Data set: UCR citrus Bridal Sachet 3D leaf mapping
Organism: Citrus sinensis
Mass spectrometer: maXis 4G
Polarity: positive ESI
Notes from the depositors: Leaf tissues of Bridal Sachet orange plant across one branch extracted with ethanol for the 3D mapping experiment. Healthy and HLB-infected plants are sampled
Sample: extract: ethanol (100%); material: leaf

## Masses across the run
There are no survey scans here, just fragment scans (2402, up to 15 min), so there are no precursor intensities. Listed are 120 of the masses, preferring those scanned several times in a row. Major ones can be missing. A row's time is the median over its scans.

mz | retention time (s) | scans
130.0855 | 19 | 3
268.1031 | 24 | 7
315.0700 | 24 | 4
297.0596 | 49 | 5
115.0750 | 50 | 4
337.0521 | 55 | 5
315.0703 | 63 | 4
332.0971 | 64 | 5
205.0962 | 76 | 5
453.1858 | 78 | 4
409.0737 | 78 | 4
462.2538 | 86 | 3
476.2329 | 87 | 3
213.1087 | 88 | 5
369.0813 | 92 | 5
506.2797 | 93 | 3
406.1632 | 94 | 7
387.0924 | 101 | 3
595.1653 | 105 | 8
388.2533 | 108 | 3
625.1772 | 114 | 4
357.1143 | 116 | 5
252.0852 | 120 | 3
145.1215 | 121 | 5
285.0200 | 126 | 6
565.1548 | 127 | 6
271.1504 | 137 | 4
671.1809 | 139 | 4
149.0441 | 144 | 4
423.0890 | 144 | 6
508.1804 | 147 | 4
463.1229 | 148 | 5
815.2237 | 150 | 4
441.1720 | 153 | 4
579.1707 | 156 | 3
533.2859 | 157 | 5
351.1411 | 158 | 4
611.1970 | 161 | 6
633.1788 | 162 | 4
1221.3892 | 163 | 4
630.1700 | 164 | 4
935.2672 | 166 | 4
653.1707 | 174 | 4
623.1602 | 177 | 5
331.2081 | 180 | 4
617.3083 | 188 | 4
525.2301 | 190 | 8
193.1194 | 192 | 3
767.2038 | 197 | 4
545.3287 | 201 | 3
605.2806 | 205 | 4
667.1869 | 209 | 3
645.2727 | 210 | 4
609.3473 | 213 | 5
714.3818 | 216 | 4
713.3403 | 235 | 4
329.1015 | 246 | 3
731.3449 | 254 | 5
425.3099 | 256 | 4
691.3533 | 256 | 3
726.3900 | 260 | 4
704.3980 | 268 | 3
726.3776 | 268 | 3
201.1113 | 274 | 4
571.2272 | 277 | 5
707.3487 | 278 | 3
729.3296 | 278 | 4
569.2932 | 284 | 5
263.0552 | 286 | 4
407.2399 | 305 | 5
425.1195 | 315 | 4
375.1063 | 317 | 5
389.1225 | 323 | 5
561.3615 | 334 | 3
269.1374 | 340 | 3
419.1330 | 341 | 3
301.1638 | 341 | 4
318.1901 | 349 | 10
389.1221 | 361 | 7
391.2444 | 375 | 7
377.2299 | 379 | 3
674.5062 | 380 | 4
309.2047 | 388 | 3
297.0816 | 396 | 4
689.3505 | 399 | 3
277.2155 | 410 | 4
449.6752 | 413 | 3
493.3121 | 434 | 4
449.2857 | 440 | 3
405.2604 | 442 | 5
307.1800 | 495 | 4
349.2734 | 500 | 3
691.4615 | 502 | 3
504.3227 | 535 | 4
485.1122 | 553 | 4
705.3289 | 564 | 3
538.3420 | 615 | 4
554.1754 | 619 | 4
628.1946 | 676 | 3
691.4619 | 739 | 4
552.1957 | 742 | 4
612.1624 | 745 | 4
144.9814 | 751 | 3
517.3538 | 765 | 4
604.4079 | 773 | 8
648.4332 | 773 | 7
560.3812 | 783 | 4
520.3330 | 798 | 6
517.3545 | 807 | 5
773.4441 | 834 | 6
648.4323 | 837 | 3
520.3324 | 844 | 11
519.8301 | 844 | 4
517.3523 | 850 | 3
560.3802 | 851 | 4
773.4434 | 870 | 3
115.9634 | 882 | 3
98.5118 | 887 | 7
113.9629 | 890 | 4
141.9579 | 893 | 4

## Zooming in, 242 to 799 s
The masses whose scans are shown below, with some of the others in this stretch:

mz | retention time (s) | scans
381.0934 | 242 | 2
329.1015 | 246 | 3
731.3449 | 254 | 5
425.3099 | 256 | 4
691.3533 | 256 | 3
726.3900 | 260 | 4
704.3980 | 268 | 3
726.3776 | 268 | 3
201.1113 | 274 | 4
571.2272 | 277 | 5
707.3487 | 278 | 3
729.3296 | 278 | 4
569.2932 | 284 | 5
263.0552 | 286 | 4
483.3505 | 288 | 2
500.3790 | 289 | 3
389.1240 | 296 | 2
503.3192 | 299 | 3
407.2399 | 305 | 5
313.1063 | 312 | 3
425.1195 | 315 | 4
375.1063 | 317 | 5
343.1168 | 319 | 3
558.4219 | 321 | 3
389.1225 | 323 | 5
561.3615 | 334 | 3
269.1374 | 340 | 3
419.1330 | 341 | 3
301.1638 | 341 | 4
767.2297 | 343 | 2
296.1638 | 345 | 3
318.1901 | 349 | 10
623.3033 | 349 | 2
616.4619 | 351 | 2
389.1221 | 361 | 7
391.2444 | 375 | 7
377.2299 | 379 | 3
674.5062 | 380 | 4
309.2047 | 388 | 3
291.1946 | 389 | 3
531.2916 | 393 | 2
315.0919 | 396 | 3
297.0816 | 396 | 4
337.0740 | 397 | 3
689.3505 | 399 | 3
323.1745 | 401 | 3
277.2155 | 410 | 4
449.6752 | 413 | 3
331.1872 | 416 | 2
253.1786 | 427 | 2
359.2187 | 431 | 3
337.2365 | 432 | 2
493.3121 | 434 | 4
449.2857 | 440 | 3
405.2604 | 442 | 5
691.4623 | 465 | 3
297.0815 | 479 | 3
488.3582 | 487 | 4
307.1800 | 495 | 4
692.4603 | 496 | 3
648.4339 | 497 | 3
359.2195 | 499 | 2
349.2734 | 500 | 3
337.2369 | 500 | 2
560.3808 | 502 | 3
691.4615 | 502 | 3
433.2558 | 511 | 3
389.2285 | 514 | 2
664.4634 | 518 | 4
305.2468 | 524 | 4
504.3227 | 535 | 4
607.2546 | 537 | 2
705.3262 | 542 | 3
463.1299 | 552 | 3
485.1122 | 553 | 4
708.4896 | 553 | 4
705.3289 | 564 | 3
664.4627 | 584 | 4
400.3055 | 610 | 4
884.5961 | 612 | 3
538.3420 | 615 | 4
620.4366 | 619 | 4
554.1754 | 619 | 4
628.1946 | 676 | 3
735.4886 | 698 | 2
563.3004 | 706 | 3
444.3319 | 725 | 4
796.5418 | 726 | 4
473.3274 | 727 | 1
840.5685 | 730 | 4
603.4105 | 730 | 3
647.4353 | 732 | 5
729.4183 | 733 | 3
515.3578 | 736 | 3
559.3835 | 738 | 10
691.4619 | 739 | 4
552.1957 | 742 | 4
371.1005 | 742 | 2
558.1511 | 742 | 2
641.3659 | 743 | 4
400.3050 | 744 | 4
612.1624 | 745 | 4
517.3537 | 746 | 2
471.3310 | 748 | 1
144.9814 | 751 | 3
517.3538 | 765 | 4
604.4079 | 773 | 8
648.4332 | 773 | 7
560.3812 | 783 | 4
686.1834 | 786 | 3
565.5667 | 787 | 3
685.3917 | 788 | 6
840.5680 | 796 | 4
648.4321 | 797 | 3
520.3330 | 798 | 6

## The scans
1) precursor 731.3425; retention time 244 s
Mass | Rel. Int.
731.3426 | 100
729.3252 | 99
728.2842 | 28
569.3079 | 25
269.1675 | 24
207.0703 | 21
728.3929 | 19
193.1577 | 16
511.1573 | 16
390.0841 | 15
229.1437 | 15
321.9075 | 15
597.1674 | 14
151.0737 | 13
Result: Tentative composition C37H47N8O8+. This ion alone may not settle the call.
Peaks:
731.3426: C37H47N8O8+ (precursor)
193.1577: C13H21O+
151.0737: C9H11O2+

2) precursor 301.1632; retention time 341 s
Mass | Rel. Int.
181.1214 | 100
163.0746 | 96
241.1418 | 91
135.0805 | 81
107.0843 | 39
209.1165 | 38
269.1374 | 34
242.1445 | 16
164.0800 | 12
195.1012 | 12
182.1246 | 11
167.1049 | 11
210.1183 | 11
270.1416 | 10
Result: Ion C15H25O6+, likely [M+H]+ of C15H24O6; structure open.
Peaks:
269.1374: C14H21O5+
241.1418: C13H21O4+
209.1165: C12H17O3+
195.1012: C11H15O3+
181.1214: C11H17O2+
167.1049: C10H15O2+
163.0746: C10H11O2+
135.0805: C9H11O+
107.0843: C8H11+

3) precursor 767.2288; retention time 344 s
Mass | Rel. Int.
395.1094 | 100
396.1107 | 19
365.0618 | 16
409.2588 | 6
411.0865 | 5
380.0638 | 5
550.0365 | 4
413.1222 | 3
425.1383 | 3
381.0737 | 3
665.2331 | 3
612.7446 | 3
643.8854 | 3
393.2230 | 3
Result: Ion formula C40H40NaO14+; adduct and structure open. Likely class: Flavonoids.

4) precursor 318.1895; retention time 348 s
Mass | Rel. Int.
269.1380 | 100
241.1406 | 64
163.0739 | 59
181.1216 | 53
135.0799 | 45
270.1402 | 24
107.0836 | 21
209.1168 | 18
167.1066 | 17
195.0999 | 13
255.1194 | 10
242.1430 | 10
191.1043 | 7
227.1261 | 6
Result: Ion C15H28NO6+, likely [M+NH4]+ of C15H24O6; structure open.
Peaks:
269.1380: C14H21O5+
255.1194: C13H19O5+
241.1406: C13H21O4+
227.1261: C12H19O4+
209.1168: C12H17O3+
191.1043: C12H15O2+
181.1216: C11H17O2+
167.1066: C10H15O2+
163.0739: C10H11O2+
135.0799: C9H11O+
107.0836: C8H11+

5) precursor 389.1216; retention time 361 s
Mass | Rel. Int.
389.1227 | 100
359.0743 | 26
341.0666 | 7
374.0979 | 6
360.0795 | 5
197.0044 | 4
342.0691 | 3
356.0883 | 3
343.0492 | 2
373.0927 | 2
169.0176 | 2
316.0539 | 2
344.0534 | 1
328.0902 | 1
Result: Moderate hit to 5-Demethylnobiletin, COc1ccc(-c2cc(=O)c3c(O)c(OC)c(OC)c(OC)c3o2)cc1OC; C20H20O8 as [M+H]+. The formula is firmer than the structure.
Peaks:
389.1227: C20H21O8+ (precursor)
373.0927: C19H17O8+
359.0743: C18H15O8+
341.0666: C18H13O7+

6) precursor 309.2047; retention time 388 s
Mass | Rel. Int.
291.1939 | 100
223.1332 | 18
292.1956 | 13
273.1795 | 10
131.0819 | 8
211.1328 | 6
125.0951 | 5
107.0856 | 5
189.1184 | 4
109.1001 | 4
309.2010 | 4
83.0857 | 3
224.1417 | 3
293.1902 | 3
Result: Tentative composition C18H29O4+.
Peaks:
291.1939: C18H27O3+
223.1332: C13H19O3+
211.1328: C12H19O3+
125.0951: C8H13O+
107.0856: C8H11+

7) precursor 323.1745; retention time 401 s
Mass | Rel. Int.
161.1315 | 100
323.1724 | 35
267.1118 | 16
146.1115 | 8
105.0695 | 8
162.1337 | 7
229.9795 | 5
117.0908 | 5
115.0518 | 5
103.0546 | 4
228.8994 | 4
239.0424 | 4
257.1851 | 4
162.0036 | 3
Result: Ion C20H23N2O2+, likely [M+H]+ of C20H22N2O2; structure open.
Peaks:
323.1724: C20H23N2O2+ (precursor)
267.1118: C16H15N2O2+
161.1315: C12H17+
117.0908: C6H13O2+
105.0695: C8H9+
Possible structures for C20H22N2O2 [M+H]+ (probability):
4-[2-(4-tert-butylphenyl)ethoxy]-1H-quinazolin-2-one, CC(C)(C)c1ccc(CCOc2nc(=O)[nH]c3ccccc23)cc1: 10%
CC(C)(C)c1ccc(CCOc2ncnc3cc(O)ccc23)cc1 (in silico): 5%
CC(C)(C)c1ccc(CCn2c(=O)[nH]c3ccccc3c2=O)cc1 (in silico): 3%
none of these: 82%

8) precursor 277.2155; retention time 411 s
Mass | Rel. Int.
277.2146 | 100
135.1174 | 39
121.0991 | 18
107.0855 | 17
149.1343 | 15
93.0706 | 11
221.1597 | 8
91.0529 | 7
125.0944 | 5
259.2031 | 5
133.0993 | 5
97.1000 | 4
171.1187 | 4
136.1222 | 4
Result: Ion formula C18H29O2+; adduct and structure open.
Peaks:
277.2146: C18H29O2+ (precursor)
259.2031: C18H27O+
135.1174: C10H15+
133.0993: C10H13+
125.0944: C8H13O+
107.0855: C8H11+
97.1000: C7H13+
93.0706: C7H9+
91.0529: C7H7+

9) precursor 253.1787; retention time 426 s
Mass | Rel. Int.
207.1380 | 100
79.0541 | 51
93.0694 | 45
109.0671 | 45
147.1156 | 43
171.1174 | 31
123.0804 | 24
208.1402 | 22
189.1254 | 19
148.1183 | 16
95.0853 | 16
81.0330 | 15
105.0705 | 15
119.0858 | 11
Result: Ion formula C15H25O3+; adduct and structure open.
Peaks:
207.1380: C13H19O2+
189.1254: C13H17O+
171.1174: C13H15+
147.1156: C11H15+
123.0804: C8H11O+
119.0858: C9H11+
105.0705: C8H9+
95.0853: C7H11+
93.0694: C7H9+
81.0330: C5H5O+
79.0541: C6H7+
Possible structures for C15H24O3 [M+H]+ (probability):
ethyl 8-(5-oxocyclopenten-1-yl)octanoate, CCOC(=O)CCCCCCCC1=CCCC1=O (in silico): 7%
ethyl 7-(6-oxocyclohexen-1-yl)heptanoate, CCOC(=O)CCCCCCC1=CCCCC1=O: 5%
none of these: 88%

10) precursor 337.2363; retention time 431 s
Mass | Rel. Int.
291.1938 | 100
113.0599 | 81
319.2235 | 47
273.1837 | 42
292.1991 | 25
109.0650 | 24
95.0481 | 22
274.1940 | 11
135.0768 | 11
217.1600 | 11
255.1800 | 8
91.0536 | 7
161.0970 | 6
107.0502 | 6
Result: Ion formula C20H33O4+; adduct and structure open. Likely class: Fatty Acyls.
Peaks:
319.2235: C20H31O3+
291.1938: C18H27O3+
273.1837: C18H25O2+
161.0970: C11H13O+
113.0599: C6H9O2+
109.0650: C7H9O+
107.0502: C7H7O+
95.0481: C6H7O+
91.0536: C7H7+

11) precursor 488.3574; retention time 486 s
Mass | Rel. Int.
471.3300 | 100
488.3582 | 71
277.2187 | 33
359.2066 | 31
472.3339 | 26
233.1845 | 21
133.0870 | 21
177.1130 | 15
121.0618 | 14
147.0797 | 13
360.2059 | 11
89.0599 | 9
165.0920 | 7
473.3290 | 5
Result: Ion formula C26H50NO7+; adduct and structure open. Likely class: Benzene and substituted derivatives.
Peaks:
488.3582: C26H50NO7+ (precursor)
471.3300: C26H47O7+
359.2066: C18H31O7+
165.0920: C10H13O2+
147.0797: C10H11O+

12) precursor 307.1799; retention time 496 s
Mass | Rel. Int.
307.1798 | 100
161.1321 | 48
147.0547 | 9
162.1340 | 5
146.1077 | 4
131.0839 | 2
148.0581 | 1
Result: Ion formula C20H23N2O+; adduct and structure open. Likely class: Diazanaphthalenes.
Peaks:
307.1798: C20H23N2O+ (precursor)
161.1321: C12H17+
147.0547: C8H7N2O+
131.0839: C10H11+

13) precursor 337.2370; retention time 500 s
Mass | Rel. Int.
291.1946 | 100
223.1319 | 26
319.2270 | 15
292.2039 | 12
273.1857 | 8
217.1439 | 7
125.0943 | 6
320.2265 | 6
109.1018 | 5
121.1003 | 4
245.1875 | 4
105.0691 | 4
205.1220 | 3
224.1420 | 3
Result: Ion formula C20H33O4+; adduct and structure open.
Peaks:
319.2270: C20H31O3+
291.1946: C18H27O3+
273.1857: C18H25O2+
223.1319: C13H19O3+
217.1439: C11H21O4+
125.0943: C8H13O+
121.1003: C9H13+
109.1018: C8H13+

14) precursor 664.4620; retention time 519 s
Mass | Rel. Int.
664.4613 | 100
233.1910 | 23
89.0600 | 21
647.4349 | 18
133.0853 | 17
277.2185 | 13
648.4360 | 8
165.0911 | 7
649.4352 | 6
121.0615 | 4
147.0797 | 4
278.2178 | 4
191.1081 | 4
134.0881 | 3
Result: Ion formula C34H66NO11+; adduct and structure open. Likely class: Benzene and substituted derivatives.
Peaks:
664.4613: C34H66NO11+ (precursor)
647.4349: C34H63O11+
233.1910: C16H25O+
165.0911: C10H13O2+
147.0797: C10H11O+
133.0853: C6H13O3+
89.0600: C4H9O2+

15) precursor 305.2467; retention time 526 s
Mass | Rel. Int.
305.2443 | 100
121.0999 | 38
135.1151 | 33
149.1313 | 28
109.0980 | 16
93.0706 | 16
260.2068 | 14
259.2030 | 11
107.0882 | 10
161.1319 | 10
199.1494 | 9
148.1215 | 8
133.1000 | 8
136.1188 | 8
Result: Ion formula C20H33O2+; adduct and structure open.
Peaks:
305.2443: C20H33O2+ (precursor)
259.2030: C18H27O+
161.1319: C12H17+
149.1313: C11H17+
135.1151: C10H15+
133.1000: C10H13+
121.0999: C9H13+
93.0706: C7H9+

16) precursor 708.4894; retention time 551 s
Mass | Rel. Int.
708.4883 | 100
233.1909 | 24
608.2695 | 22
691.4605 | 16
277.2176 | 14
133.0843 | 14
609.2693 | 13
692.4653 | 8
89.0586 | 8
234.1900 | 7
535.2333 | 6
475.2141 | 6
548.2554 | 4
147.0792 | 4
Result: Ion C36H70NO12+, likely [M+NH4]+ of C36H66O12; structure open.
Peaks:
708.4883: C36H70NO12+ (precursor)
691.4605: C36H67O12+
277.2176: C18H29O2+
233.1909: C16H25O+
147.0792: C10H11O+
133.0843: C6H13O3+
89.0586: C4H9O2+
Possible structures for C36H66O12 [M+NH4]+ (probability):
Octoxynol-11, CC(C)(C)CC(C)(C)c1ccc(OCCOCCOCCOCCOCCOCCOCCOCCOCCOCCOCCO)cc1: 18%
CCCCCCCCc1ccc(OCCOCCOCCOCCOCCOCCOCCOCCOCCOCCOCCO)cc1: 18%
none of these: 64%

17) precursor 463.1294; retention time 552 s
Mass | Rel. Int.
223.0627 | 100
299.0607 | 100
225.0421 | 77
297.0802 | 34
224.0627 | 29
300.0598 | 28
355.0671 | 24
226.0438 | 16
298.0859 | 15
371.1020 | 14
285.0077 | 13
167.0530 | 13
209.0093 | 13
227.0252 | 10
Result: Reads as siloxane background ion.

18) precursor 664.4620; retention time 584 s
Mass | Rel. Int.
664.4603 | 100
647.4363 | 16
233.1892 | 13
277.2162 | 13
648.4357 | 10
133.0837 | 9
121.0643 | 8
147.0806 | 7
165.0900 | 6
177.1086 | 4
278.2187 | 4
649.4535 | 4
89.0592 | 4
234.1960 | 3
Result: Ion formula C34H66NO11+; adduct and structure open. Likely class: Benzene and substituted derivatives.
Peaks:
664.4603: C34H66NO11+ (precursor)
648.4357: C33H62NO11+
647.4363: C34H63O11+
277.2162: C18H29O2+
233.1892: C16H25O+
165.0900: C10H13O2+
147.0806: C10H11O+
121.0643: C8H9O+
89.0592: C4H9O2+

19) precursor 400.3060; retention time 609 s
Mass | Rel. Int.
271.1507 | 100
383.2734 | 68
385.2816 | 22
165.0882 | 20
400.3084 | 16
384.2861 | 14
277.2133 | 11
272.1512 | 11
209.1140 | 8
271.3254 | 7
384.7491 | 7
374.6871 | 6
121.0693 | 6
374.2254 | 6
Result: Ion formula C22H42NO5+; adduct and structure open. This scan alone may not settle the call.
Peaks:
400.3084: C22H42NO5+ (precursor)
271.1507: C14H23O5+

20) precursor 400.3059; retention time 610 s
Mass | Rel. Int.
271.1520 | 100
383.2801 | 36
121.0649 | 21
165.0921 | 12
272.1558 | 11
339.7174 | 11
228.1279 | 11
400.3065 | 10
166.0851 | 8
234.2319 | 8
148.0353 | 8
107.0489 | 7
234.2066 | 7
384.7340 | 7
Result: Tentatively Triton X-45(n=4), CC(C)(C)CC(C)(C)c1ccc(OCCOCCOCCOCCO)cc1 (C22H38O5, [M+NH4]+). Likely class: Benzene and substituted derivatives.
Peaks:
400.3065: C22H42NO5+ (precursor)
383.2801: C22H39O5+
271.1520: C14H23O5+
234.2066: C12H28NO3+
166.0851: C9H12NO2+
121.0649: C8H9O+
107.0489: C7H7O+
Possible structures for C22H38O5 [M+NH4]+ (probability):
Triton X-45(n=4), CC(C)(C)CC(C)(C)c1ccc(OCCOCCOCCOCCO)cc1: 66%
none of these: 34%

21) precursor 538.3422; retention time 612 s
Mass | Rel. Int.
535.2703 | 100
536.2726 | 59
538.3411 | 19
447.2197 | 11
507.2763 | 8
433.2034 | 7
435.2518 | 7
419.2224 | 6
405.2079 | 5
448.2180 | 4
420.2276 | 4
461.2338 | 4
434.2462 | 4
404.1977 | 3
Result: Reads as siloxane background ion. This scan alone may not settle the call.

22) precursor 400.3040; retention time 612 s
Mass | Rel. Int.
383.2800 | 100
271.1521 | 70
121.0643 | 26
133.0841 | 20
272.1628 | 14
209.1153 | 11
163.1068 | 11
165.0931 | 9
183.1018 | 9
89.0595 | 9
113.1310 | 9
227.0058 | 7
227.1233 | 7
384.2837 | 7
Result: Tentatively Triton X-45(n=4), CC(C)(C)CC(C)(C)c1ccc(OCCOCCOCCOCCO)cc1 (C22H38O5, [M+NH4]+). Likely class: Benzene and substituted derivatives.
Peaks:
383.2800: C22H39O5+
271.1521: C14H23O5+
209.1153: C12H17O3+
183.1018: C10H15O3+
121.0643: C8H9O+
113.1310: C8H17+
Possible structures for C22H38O5 [M+NH4]+ (probability):
Triton X-45(n=4), CC(C)(C)CC(C)(C)c1ccc(OCCOCCOCCOCCO)cc1: 66%
CCCCCC(C)(C)c1ccc(OCCOCCOCCOCCO)cc1: 3%
none of these: 31%

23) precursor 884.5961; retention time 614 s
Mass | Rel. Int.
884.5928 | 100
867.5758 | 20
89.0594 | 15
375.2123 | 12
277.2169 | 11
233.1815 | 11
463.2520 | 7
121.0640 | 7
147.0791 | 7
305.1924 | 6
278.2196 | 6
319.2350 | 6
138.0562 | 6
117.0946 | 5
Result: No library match. Formula: undetermined. Fragments with one fitting formula: 89.0594 C4H9O2+.

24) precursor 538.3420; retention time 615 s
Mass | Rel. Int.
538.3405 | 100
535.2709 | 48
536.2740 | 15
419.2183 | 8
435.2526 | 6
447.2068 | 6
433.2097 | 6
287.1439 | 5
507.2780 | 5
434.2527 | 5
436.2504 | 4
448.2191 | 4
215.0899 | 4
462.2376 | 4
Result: Reads as siloxane background ion. This scan alone may not settle the call.

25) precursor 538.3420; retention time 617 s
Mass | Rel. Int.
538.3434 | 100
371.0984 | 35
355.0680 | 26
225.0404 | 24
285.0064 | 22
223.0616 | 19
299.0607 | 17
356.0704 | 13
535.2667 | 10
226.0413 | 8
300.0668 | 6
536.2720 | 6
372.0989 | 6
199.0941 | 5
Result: Reads as siloxane background ion.

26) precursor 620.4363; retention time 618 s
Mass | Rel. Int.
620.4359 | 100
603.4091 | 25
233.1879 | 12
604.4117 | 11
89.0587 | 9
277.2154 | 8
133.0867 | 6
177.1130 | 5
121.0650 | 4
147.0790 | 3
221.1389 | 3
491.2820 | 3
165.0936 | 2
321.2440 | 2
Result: Tentatively Igepal CA, CC(C)(C)CC(C)(C)c1ccc(OCCOCCOCCOCCOCCOCCOCCOCCOCCO)cc1 (C32H58O10, [M+NH4]+). Likely class: Benzene and substituted derivatives.
Peaks:
620.4359: C32H62NO10+ (precursor)
603.4091: C32H59O10+
491.2820: C24H43O10+
277.2154: C18H29O2+
233.1879: C16H25O+
221.1389: C10H21O5+
177.1130: C8H17O4+
147.0790: C10H11O+
133.0867: C6H13O3+
121.0650: C8H9O+
89.0587: C4H9O2+
Possible structures for C32H58O10 [M+NH4]+ (probability):
Igepal CA, CC(C)(C)CC(C)(C)c1ccc(OCCOCCOCCOCCOCCOCCOCCOCCOCCO)cc1: 57%
CCCCCCCCc1ccc(OCCOCCOCCOCCOCCOCCOCCOCCOCCO)cc1: 13%
none of these: 30%

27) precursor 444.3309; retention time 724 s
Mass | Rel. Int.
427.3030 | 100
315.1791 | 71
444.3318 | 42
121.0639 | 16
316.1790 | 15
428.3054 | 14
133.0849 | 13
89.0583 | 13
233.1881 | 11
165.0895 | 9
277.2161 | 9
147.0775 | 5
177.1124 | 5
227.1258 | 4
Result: Likely CC(C)(C)CC(C)(C)c1ccc(OCCOCCOCCOCCOCCO)cc1 (C24H42O6, [M+NH4]+).
Peaks:
444.3318: C24H46NO6+ (precursor)
427.3030: C24H43O6+
315.1791: C16H27O6+ from *c1ccc(OCCOCCOCCOCCOCCO)cc1
233.1881: C16H25O+ from *CCOc1ccc(C(C)(C)CC(C)(C)C)cc1
165.0895: C10H13O2+
121.0639: C8H9O+
Possible structures for C24H42O6 [M+NH4]+ (probability):
CC(C)(C)CC(C)(C)c1ccc(OCCOCCOCCOCCOCCO)cc1: 74%
CCCCCC(C)(C)c1ccc(OCCOCCOCCOCCOCCO)cc1: 5%
none of these: 21%

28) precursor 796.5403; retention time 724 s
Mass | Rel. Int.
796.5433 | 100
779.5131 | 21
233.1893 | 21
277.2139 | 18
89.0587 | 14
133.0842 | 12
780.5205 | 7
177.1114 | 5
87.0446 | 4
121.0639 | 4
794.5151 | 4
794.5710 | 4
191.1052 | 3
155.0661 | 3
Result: [M+NH4]+ of C40H74O14; a weak lead is Triton X-100.13, CC(C)(C)CC(C)(C)c1ccc(OCCOCCOCCOCCOCCOCCOCCOCCOCCOCCOCCOCCOCCO)cc1 or something close to it.
Peaks:
796.5433: C40H78NO14+ (precursor)
779.5131: C40H75O14+
277.2139: C18H29O2+
233.1893: C16H25O+
191.1052: C12H15O2+
177.1114: C8H17O4+
133.0842: C6H13O3+
121.0639: C8H9O+
89.0587: C4H9O2+
87.0446: C4H7O2+
Possible structures for C40H74O14 [M+NH4]+ (probability):
Triton X-100.13, CC(C)(C)CC(C)(C)c1ccc(OCCOCCOCCOCCOCCOCCOCCOCCOCCOCCOCCOCCOCCO)cc1: 48%
CCCCCCCCc1ccc(OCCOCCOCCOCCOCCOCCOCCOCCOCCOCCOCCOCCOCCO)cc1: 11%
none of these: 41%

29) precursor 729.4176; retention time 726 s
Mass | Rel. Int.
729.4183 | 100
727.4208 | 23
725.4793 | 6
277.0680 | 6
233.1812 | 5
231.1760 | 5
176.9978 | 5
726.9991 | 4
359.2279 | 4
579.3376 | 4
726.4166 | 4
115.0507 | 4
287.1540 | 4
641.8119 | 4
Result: Tentative composition C36H66KO12+. This ion alone may not settle the call.

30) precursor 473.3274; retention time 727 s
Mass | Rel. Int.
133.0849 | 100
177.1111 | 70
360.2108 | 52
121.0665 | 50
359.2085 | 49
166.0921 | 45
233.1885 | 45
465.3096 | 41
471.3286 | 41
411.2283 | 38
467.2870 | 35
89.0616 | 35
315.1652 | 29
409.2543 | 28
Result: Tentative composition C29H45O5+. This scan alone may not settle the call. Much of the strong signal is not assigned to this ion.

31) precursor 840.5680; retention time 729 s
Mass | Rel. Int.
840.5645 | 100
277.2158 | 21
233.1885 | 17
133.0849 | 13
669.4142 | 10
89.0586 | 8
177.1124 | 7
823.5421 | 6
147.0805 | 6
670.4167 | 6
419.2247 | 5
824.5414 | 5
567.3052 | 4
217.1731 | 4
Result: Ion formula C42H82NO15+; adduct and structure open. This scan alone may not settle the call.
Peaks:
840.5645: C42H82NO15+ (precursor)
824.5414: C41H78NO15+
823.5421: C42H79O15+
419.2247: C20H35O9+
277.2158: C18H29O2+
233.1885: C16H25O+
177.1124: C8H17O4+
147.0805: C10H11O+
133.0849: C6H13O3+
89.0586: C4H9O2+

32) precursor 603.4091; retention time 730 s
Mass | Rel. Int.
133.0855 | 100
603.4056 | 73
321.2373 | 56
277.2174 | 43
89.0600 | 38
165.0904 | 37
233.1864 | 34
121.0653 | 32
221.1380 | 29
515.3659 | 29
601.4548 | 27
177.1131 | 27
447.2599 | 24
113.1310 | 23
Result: Tentative composition C32H59O10+.

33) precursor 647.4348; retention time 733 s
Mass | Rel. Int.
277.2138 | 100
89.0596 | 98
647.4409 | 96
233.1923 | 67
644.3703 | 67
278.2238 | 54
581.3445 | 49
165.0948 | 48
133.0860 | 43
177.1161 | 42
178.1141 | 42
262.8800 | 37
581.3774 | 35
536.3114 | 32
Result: Tentative composition C34H63O11+. This scan alone may not settle the call.

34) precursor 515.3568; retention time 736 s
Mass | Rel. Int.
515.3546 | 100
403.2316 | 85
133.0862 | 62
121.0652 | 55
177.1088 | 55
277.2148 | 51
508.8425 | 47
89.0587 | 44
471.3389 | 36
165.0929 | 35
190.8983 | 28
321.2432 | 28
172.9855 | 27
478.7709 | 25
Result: Tentative composition C28H51O8+.

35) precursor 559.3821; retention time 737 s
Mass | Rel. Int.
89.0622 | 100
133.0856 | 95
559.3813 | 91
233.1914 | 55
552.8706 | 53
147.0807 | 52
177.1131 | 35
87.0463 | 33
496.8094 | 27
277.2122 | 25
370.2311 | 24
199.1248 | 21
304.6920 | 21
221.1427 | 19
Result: Tentative composition C30H55O9+. This scan alone may not settle the call. Much of the strong signal is not assigned to this ion.

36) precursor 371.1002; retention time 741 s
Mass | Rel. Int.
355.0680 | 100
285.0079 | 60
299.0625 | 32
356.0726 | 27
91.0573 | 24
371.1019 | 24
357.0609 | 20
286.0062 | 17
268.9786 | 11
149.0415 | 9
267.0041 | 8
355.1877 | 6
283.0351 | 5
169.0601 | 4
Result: Reads as siloxane background ion.

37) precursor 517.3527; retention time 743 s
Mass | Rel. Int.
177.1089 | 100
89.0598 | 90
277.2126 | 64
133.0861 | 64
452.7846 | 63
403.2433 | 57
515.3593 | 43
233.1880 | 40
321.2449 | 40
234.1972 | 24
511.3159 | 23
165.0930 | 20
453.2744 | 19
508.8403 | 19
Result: Tentative composition C31H49O6+. This scan alone may not settle the call. Much of the strong signal is not assigned to this ion.

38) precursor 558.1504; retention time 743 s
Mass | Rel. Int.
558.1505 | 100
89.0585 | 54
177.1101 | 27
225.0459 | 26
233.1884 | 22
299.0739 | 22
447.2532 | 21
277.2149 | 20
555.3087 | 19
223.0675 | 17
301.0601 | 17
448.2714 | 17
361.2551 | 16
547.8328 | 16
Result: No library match. Formula: undetermined. Fragments with one fitting formula: 89.0585 C4H9O2+.

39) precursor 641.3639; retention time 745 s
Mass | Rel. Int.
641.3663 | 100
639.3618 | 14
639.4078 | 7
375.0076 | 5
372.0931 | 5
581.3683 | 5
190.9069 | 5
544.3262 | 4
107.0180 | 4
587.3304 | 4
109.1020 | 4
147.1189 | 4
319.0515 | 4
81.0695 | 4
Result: Ion formula C32H58KO10+; adduct and structure open. This ion alone may not settle the call.

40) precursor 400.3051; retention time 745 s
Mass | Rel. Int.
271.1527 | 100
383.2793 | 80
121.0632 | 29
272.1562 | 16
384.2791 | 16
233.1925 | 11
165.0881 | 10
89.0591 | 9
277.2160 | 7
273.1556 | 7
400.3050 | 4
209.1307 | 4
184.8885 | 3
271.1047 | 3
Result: Tentatively Triton X-45(n=4), CC(C)(C)CC(C)(C)c1ccc(OCCOCCOCCOCCO)cc1 (C22H38O5, [M+NH4]+). Likely class: Benzene and substituted derivatives.
Peaks:
400.3050: C22H42NO5+ (precursor)
383.2793: C22H39O5+
271.1527: C14H23O5+
121.0632: C8H9O+
Possible structures for C22H38O5 [M+NH4]+ (probability):
Triton X-45(n=4), CC(C)(C)CC(C)(C)c1ccc(OCCOCCOCCOCCO)cc1: 66%
CCCCCC(C)(C)c1ccc(OCCOCCOCCOCCO)cc1: 3%
none of these: 31%

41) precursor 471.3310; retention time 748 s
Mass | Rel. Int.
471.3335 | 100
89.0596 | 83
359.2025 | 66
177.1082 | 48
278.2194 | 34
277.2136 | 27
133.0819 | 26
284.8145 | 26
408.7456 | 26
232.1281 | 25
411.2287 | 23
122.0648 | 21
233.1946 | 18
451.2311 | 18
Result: Tentative composition C26H47O7+. This scan alone may not settle the call. Much of the strong signal is not assigned to this ion.

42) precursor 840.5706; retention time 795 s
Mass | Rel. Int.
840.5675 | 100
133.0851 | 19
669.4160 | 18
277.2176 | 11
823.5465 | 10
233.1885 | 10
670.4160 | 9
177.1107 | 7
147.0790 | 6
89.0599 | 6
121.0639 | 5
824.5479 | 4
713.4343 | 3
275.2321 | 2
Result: Ion C42H82NO15+, likely [M+NH4]+ of C42H78O15; structure open. This scan alone may not settle the call.
Peaks:
840.5675: C42H82NO15+ (precursor)
713.4343: C34H65O15+
277.2176: C18H29O2+
233.1885: C16H25O+
177.1107: C8H17O4+
147.0790: C10H11O+
133.0851: C6H13O3+
121.0639: C8H9O+
89.0599: C4H9O2+
Possible structures for C42H78O15 [M+NH4]+ (probability):
Triton X-100.14, CC(C)(C)CC(C)(C)c1ccc(OCCOCCOCCOCCOCCOCCOCCOCCOCCOCCOCCOCCOCCOCCO)cc1: 9%
CCCCCCCCc1ccc(OCCOCCOCCOCCOCCOCCOCCOCCOCCOCCOCCOCCOCCOCCO)cc1: 9%
none of these: 82%

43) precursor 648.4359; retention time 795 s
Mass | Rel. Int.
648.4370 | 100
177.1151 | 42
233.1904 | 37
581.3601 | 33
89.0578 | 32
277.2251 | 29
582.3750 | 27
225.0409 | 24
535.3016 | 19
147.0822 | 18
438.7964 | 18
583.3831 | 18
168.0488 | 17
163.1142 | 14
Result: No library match. Formula: undetermined. Fragments with one fitting formula: 89.0578 C4H9O2+.

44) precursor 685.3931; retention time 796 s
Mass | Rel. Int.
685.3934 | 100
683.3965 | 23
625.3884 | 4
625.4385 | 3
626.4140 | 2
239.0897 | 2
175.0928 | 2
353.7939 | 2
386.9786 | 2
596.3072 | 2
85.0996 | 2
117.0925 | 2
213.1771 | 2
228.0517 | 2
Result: Ion formula C34H62KO11+; adduct and structure open. This ion alone may not settle the call.

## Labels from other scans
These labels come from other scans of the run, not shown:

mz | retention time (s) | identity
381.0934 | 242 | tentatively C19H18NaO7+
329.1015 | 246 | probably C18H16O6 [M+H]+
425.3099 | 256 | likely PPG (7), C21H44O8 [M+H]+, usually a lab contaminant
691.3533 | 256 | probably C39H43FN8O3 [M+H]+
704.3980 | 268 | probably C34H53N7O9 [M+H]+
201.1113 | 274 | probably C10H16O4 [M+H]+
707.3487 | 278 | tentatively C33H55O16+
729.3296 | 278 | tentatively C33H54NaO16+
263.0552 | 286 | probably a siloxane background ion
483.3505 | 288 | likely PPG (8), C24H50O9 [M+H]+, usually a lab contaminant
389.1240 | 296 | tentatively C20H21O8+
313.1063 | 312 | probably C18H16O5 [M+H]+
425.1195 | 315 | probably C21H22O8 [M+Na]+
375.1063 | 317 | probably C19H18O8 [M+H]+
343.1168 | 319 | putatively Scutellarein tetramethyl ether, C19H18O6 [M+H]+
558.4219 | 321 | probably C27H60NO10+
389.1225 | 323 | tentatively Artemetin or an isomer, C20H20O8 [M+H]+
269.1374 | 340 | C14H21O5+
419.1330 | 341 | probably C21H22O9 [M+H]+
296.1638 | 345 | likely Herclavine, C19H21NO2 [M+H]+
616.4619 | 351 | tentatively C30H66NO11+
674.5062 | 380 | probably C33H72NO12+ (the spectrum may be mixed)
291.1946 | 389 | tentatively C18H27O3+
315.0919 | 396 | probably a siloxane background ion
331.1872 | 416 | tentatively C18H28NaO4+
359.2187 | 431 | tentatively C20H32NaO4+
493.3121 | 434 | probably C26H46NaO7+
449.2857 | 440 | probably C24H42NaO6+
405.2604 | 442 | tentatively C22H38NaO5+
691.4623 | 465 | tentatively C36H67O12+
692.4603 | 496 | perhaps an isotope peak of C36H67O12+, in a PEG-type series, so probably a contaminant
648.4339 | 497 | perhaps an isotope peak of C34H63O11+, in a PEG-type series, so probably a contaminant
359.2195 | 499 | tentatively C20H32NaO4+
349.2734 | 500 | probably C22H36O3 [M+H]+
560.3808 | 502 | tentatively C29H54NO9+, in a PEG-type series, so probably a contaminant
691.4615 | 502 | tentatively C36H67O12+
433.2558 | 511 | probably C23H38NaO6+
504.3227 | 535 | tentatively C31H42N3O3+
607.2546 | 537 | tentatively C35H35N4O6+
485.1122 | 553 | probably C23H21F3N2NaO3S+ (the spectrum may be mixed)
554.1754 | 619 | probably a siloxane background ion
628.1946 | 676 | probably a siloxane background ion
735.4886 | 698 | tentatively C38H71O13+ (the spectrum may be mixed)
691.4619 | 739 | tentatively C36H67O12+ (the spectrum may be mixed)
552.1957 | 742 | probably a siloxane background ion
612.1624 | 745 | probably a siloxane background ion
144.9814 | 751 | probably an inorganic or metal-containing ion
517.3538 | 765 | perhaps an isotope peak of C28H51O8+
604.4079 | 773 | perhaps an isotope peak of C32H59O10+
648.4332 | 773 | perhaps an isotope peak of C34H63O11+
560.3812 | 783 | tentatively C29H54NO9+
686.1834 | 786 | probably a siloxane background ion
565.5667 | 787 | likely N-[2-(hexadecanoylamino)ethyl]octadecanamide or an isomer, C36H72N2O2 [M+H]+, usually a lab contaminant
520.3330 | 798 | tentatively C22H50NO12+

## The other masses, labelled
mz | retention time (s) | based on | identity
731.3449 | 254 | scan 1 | tentatively C37H47N8O8+
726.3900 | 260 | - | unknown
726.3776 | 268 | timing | probably [M+Na]+ of the molecule that gives 704.3980 (C34H53N7O9)
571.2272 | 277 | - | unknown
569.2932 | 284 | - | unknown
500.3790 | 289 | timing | probably [M+NH4]+ of the molecule that gives 483.3505 (likely PPG (8)), usually a lab contaminant
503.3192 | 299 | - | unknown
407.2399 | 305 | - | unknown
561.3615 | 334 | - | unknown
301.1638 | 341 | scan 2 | probably C15H24O6 [M+H]+
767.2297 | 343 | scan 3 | C40H40NaO14+
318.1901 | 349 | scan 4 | probably C15H24O6 [M+NH4]+
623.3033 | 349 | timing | probably [2M+Na]+ of the molecule that gives 318.1901 (C15H24O6)
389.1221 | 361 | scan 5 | tentatively 5-Demethylnobiletin or an isomer, C20H20O8 [M+H]+
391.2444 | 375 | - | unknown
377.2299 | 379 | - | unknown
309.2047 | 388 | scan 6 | tentatively C18H29O4+
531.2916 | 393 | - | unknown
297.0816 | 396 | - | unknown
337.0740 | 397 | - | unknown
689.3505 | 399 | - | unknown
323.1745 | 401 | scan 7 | probably C20H22N2O2 [M+H]+
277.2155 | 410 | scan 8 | C18H29O2+
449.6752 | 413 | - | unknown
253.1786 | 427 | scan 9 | C15H25O3+
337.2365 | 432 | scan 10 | C20H33O4+
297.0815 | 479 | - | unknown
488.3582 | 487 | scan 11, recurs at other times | C26H50NO7+ (perhaps background, or a peak's tail)
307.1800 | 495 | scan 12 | C20H23N2O+
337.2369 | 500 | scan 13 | C20H33O4+
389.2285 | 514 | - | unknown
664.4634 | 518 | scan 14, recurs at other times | C34H66NO11+ (perhaps background, or a peak's tail)
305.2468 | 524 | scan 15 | C20H33O2+
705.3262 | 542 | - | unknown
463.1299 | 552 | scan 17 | probably a siloxane background ion
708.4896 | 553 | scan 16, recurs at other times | probably C36H66O12 [M+NH4]+ (perhaps background, or a peak's tail)
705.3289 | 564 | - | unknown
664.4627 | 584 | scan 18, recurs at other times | C34H66NO11+ (perhaps background, or a peak's tail)
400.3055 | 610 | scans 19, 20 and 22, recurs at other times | tentatively Triton X-45(n=4), C22H38O5 [M+NH4]+, usually a lab contaminant (perhaps background, or a peak's tail)
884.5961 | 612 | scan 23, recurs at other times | unknown (perhaps background, or a peak's tail)
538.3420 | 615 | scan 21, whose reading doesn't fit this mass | unknown
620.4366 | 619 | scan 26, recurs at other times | tentatively Igepal CA, C32H58O10 [M+NH4]+, usually a lab contaminant (perhaps background, or a peak's tail)
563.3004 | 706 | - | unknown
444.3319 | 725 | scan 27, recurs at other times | likely CC(C)(C)CC(C)(C)c1ccc(OCCOCCOCCOCCOCCO)cc1, C24H42O6 [M+NH4]+, usually a lab contaminant (perhaps background, or a peak's tail)
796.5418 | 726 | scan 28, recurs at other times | tentatively Triton X-100.13 or an isomer, C40H74O14 [M+NH4]+, usually a lab contaminant (perhaps background, or a peak's tail)
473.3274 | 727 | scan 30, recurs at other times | tentatively C29H45O5+ (the spectrum may be mixed) (perhaps background, or a peak's tail)
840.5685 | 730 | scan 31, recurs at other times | probably C42H82NO15+ (perhaps background, or a peak's tail)
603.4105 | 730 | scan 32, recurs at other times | tentatively C32H59O10+ (perhaps background, or a peak's tail)
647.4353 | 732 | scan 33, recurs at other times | tentatively C34H63O11+ (perhaps background, or a peak's tail)
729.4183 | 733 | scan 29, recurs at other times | tentatively C36H66KO12+ (perhaps background, or a peak's tail)
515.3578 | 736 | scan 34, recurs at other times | tentatively C28H51O8+ (perhaps background, or a peak's tail)
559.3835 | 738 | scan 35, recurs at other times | tentatively C30H55O9+ (the spectrum may be mixed) (perhaps background, or a peak's tail)
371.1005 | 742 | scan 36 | probably a siloxane background ion
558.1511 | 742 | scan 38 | unknown
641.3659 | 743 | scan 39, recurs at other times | probably C32H58KO10+ (perhaps background, or a peak's tail)
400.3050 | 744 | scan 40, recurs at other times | tentatively Triton X-45(n=4), C22H38O5 [M+NH4]+, usually a lab contaminant (perhaps background, or a peak's tail)
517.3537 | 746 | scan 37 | tentatively C31H49O6+ (the spectrum may be mixed)
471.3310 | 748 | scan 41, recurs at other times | tentatively C26H47O7+ (the spectrum may be mixed) (perhaps background, or a peak's tail)
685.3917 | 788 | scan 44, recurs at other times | probably C34H62KO11+ (perhaps background, or a peak's tail)
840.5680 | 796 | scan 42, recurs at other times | probably C42H78O15 [M+NH4]+ (perhaps background, or a peak's tail)
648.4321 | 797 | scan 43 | unknown

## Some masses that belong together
- At 268 s, 2 masses probably come from one molecule, C34H53N7O9: 704.3980 [M+H]+ and 726.3776 [M+Na]+.
- At 288 s, 2 masses probably come from one molecule, likely PPG (8) (C24H50O9), usually a lab contaminant: 483.3505 [M+H]+ and 500.3790 [M+NH4]+.
- At 349 s, 2 masses probably come from one molecule, C15H24O6: 318.1901 [M+NH4]+ and 623.3033 [2M+Na]+.